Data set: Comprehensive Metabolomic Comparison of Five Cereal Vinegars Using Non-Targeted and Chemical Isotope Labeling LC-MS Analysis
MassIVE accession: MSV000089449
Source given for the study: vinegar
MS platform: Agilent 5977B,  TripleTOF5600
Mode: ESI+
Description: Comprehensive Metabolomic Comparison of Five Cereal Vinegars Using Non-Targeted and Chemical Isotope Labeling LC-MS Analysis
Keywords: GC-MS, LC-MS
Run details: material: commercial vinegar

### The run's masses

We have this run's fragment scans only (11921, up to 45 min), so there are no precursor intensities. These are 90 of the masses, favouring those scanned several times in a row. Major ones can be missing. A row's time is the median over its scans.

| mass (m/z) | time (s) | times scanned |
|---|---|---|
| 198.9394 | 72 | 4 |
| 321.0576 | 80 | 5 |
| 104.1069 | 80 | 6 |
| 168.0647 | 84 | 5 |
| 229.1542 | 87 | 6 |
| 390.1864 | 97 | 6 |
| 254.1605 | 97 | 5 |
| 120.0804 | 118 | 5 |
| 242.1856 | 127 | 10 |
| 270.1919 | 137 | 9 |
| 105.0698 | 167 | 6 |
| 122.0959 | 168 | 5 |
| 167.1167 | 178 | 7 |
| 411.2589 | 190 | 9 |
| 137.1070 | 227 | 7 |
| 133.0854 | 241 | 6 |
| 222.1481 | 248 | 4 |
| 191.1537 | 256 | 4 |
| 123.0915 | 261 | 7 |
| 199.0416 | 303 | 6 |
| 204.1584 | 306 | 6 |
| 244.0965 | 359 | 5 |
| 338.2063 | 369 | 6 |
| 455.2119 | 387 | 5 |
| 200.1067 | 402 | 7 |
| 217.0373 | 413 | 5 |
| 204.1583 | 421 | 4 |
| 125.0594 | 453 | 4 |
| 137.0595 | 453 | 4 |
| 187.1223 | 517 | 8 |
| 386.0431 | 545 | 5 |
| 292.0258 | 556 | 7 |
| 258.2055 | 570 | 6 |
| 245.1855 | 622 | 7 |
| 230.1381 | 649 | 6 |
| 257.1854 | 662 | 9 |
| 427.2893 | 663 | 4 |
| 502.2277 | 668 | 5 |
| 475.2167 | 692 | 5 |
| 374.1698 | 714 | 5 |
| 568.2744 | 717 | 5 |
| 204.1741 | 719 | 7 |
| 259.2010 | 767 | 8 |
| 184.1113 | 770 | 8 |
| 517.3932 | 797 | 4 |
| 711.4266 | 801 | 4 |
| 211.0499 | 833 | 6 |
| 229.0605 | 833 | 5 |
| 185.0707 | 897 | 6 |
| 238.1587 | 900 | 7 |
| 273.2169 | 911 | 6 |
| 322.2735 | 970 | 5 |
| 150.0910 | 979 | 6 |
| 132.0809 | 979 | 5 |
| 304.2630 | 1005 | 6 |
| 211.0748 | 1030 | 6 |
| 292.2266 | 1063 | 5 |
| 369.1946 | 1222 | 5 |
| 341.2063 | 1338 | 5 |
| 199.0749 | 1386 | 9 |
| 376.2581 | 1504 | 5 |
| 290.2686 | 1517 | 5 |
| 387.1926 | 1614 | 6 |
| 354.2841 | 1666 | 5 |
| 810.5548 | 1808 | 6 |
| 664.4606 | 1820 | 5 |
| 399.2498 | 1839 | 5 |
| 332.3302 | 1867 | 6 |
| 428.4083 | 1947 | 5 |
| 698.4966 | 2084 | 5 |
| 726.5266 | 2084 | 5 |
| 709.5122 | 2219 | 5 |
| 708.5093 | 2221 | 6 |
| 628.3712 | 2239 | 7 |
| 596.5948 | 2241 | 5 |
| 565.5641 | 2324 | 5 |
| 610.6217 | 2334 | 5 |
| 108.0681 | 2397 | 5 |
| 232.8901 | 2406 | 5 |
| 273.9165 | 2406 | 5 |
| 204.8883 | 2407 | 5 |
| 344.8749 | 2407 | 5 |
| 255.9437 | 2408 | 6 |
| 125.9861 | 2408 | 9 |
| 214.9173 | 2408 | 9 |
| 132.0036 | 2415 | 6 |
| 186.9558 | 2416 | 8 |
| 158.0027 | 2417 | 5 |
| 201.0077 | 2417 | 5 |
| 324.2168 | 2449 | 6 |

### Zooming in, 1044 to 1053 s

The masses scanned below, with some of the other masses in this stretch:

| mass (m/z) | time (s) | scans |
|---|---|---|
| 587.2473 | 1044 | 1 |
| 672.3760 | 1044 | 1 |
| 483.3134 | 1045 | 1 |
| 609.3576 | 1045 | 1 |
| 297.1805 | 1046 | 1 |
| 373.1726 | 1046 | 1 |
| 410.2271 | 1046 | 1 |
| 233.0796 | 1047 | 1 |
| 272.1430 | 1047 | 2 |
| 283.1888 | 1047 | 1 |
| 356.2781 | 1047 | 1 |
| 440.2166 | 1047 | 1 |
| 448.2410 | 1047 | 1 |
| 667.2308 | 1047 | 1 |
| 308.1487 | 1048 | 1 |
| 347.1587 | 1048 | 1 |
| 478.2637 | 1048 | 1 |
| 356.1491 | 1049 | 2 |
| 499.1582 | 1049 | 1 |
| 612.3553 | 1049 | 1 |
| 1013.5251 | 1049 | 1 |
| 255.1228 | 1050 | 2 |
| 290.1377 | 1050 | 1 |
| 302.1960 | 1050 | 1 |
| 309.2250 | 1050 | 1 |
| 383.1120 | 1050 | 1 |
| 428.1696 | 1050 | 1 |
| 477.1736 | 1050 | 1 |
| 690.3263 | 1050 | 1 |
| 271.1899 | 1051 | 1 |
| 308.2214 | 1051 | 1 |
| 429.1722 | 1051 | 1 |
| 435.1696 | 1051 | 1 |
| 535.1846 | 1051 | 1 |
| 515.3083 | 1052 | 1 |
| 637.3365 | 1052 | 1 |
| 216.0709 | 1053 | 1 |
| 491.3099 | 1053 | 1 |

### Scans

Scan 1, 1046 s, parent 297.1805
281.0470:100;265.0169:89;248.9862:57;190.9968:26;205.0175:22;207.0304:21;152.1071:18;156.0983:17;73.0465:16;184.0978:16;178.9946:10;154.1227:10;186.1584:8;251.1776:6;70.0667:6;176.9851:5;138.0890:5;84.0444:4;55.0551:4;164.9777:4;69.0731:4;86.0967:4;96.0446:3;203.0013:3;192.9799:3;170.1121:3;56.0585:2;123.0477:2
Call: Likely siloxane background ion.

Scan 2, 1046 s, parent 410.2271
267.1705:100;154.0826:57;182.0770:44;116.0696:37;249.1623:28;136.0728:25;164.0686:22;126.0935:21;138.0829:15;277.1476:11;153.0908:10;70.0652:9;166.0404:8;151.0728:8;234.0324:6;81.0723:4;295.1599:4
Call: By mass alone: 116.0696 C5H10NO2+, 70.0652 C4H8N+. Formula candidates: C20H32N3O6+, score 0.14. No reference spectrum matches.

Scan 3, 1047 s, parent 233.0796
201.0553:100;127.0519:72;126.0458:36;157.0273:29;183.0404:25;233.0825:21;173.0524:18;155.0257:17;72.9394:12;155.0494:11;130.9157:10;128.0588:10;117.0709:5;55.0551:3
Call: Tentative composition C13H13O4+.

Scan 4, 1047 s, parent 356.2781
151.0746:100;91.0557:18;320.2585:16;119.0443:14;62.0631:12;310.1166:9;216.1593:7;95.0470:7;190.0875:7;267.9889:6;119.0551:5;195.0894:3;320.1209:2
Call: The ion is C20H38NO4+. This scan alone may not settle the call.
Peaks: 320.2585: C20H34NO2+ (loss of 2 H2O); 216.1593: C11H22NO3+; 151.0746: C9H11O2+

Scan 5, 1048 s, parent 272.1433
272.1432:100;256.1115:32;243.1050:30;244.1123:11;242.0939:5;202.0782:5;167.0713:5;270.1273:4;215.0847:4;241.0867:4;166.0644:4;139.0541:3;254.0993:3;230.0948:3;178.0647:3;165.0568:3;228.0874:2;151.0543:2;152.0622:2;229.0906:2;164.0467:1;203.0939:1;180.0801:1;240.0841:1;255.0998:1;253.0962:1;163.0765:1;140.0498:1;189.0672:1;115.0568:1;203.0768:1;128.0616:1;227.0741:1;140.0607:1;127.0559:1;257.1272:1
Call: Ion C20H18N+, likely [M+H]+ of C20H17N; structure open. Class: Indoles and derivatives.
Peaks: 272.1432: precursor; 256.1115: C19H14N+ (loss of CH4); 244.1123: C18H14N+ (loss of C2H4); 243.1050: C18H13N+•; 215.0847: C17H11+ (loss of C3H7N); 202.0782: C16H10+•; 180.0801: C13H10N+ (loss of C7H8); 178.0647: C13H8N+ (loss of C7H10); 166.0644: C12H8N+; 151.0543: C12H7+; 139.0541: C11H7+

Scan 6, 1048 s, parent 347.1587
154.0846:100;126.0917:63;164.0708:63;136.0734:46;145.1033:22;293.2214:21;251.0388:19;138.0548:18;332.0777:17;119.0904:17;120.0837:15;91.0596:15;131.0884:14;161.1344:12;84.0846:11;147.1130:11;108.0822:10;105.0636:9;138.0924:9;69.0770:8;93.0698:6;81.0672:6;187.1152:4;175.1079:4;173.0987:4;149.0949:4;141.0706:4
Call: Tentative composition C18H23N2O5+. This scan alone may not settle the call.

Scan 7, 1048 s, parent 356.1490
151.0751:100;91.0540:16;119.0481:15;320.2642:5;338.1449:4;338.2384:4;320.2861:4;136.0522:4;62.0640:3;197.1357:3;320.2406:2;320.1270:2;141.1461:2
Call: The ion is C20H22NO5+.
Peaks: 151.0751: C9H11O2+; 119.0481: C8H7O+; 91.0540: C7H7+

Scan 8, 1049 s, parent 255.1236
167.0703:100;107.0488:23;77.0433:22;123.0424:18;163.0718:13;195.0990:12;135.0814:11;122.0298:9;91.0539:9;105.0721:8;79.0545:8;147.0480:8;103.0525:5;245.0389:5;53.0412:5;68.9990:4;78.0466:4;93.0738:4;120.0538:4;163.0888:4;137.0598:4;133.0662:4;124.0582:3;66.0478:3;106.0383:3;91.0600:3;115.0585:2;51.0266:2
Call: Tentative composition C13H19O5+. The call may need more than this one scan.
Peaks: 167.0703: C9H11O3+ (loss of C4H8O2); 135.0814: C9H11O+; 107.0488: C7H7O+; 91.0539: C7H7+; 79.0545: C6H7+

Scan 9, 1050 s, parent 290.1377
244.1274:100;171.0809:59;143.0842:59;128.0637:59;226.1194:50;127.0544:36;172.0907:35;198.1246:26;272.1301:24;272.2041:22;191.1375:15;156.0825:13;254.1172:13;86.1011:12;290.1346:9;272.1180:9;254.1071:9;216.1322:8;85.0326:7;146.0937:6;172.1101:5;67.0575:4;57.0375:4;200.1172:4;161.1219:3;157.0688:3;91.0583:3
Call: Precursor loses 2 H2O to 254.1172. By mass alone: 127.0544 C10H7+. No confident formula. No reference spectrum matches.

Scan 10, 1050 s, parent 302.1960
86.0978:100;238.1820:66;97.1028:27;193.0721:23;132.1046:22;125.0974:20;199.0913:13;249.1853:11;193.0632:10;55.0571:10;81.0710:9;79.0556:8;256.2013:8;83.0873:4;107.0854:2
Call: Tentative composition C15H28NO5+. The call may need more than this one scan.

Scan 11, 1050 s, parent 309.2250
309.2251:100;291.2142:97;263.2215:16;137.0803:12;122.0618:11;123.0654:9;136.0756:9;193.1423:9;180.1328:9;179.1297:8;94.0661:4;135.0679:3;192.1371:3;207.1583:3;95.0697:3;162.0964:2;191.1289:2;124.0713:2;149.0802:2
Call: The ion is C18H30NO3+. The selected precursor is its M+1 isotope peak.

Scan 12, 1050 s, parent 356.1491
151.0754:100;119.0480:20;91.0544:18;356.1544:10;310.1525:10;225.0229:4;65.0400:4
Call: The ion is C20H22NO5+.
Peaks: 151.0754: C9H11O2+; 91.0544: C7H7+

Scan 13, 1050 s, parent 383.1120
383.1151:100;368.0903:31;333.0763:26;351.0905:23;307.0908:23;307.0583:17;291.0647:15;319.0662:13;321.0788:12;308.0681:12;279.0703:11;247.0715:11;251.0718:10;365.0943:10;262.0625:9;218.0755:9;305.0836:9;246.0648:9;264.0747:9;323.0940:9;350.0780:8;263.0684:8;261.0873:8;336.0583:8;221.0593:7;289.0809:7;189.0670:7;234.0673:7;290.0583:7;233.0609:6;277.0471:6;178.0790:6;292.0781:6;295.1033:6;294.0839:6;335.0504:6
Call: Precursor loses C2H4O2 to 323.0940, C5H8O4 to 251.0718, C6H10O5 to 221.0593. No confident formula. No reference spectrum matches.

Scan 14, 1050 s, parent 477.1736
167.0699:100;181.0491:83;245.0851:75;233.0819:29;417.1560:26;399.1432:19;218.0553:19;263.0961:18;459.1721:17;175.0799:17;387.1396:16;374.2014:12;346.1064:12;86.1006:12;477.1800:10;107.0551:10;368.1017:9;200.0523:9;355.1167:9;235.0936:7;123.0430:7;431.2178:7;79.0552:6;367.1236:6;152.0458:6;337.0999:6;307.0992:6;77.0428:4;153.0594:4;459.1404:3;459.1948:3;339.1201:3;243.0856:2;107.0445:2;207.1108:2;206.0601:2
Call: Tentative composition C24H29O10+.
Peaks: 477.1800: precursor; 417.1560: C22H25O8+ (loss of C2H4O2); 399.1432: C22H23O7+ (loss of C2H6O3); 355.1167: C20H19O6+; 346.1064: C18H18O7+•; 245.0851: C7H17O9+; 233.0819: C13H13O4+; 181.0491: C9H9O4+; 167.0699: C9H11O3+; 123.0430: C7H7O2+; 79.0552: C6H7+
Candidates for C24H28O10 [M+H]+, with the chance of each: COc1cc(C2OC(c3cc(OC)c4c(c3)OCO4)C(CO)C2COC(C)=O)cc(OC)c1O (0.18); COc1cc(C2OC(c3cc(OC)c4c(c3)OCO4)C(COC(C)=O)C2CO)cc(OC)c1O (0.11); other (0.71)

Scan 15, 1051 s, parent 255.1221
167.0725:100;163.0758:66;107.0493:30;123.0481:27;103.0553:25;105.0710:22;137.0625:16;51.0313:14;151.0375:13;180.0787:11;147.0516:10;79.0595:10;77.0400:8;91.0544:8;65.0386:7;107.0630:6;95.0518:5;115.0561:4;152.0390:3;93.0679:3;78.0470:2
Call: Tentative composition C13H19O5+. This scan alone may not settle the call.

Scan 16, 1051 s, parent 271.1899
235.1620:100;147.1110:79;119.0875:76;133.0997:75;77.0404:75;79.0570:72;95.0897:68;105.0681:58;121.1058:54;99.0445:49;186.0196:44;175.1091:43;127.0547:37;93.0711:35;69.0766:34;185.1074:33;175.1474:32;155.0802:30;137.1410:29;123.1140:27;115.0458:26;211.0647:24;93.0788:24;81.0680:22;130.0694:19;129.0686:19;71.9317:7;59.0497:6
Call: Tentative composition C15H27O4+. Some main peaks are unassigned, so the spectrum may be mixed.

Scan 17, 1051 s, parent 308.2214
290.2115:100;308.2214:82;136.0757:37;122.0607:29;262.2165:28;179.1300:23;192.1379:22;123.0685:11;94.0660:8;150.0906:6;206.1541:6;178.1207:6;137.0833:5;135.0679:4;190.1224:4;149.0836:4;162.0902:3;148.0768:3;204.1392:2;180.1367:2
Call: The ion is C18H30NO3+. Class: Pyridines and derivatives.
Peaks: 308.2214: precursor; 290.2115: C18H28NO2+ (loss of H2O); 262.2165: C17H28NO+ (loss of CH2O2); 206.1541: C13H20NO+; 192.1379: C12H18NO+; 190.1224: C12H16NO+; 179.1300: C11H17NO+•; 150.0906: C9H12NO+; 136.0757: C8H10NO+; 123.0685: C7H9NO+•; 122.0607: C7H8NO+; 94.0660: C6H8N+

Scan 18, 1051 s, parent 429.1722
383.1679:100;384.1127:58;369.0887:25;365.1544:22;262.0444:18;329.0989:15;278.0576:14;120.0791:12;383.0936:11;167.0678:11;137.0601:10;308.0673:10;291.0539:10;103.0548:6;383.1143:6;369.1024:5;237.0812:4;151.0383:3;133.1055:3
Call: Precursor loses CH2O2 to 383.1679. By mass alone: 103.0548 C8H7+. No confident formula. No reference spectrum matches.

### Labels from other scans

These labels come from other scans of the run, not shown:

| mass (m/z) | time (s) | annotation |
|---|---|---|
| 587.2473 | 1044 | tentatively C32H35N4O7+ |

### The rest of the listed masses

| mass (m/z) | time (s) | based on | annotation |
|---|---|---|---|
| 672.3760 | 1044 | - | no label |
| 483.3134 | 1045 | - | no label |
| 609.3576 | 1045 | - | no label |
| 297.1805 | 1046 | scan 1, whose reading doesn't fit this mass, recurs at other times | no label (perhaps background, or a peak's tail) |
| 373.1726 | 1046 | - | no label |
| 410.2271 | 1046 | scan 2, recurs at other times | no label (perhaps background, or a peak's tail) |
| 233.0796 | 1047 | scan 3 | tentatively C13H13O4+ |
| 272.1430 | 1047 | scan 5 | probably C20H17N [M+H]+ |
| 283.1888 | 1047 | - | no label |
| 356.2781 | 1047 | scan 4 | probably C20H38NO4+ |
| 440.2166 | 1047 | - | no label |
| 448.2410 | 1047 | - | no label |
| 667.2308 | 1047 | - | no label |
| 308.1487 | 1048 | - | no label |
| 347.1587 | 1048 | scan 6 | tentatively C18H23N2O5+ |
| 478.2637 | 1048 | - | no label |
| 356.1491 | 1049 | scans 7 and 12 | C20H22NO5+ |
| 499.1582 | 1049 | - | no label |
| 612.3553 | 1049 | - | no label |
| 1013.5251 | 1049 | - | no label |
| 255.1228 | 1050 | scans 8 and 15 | tentatively C13H19O5+ |
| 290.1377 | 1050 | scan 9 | no label |
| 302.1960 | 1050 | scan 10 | tentatively C15H28NO5+ |
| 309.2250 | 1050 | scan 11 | perhaps an isotope peak of C18H30NO3+ |
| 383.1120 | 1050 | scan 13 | no label |
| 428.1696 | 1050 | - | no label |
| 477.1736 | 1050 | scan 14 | tentatively C24H29O10+ |
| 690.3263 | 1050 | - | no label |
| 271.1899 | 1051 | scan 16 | tentatively C15H27O4+ (the spectrum may be mixed) |
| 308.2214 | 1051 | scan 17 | C18H30NO3+ |
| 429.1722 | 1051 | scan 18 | no label |
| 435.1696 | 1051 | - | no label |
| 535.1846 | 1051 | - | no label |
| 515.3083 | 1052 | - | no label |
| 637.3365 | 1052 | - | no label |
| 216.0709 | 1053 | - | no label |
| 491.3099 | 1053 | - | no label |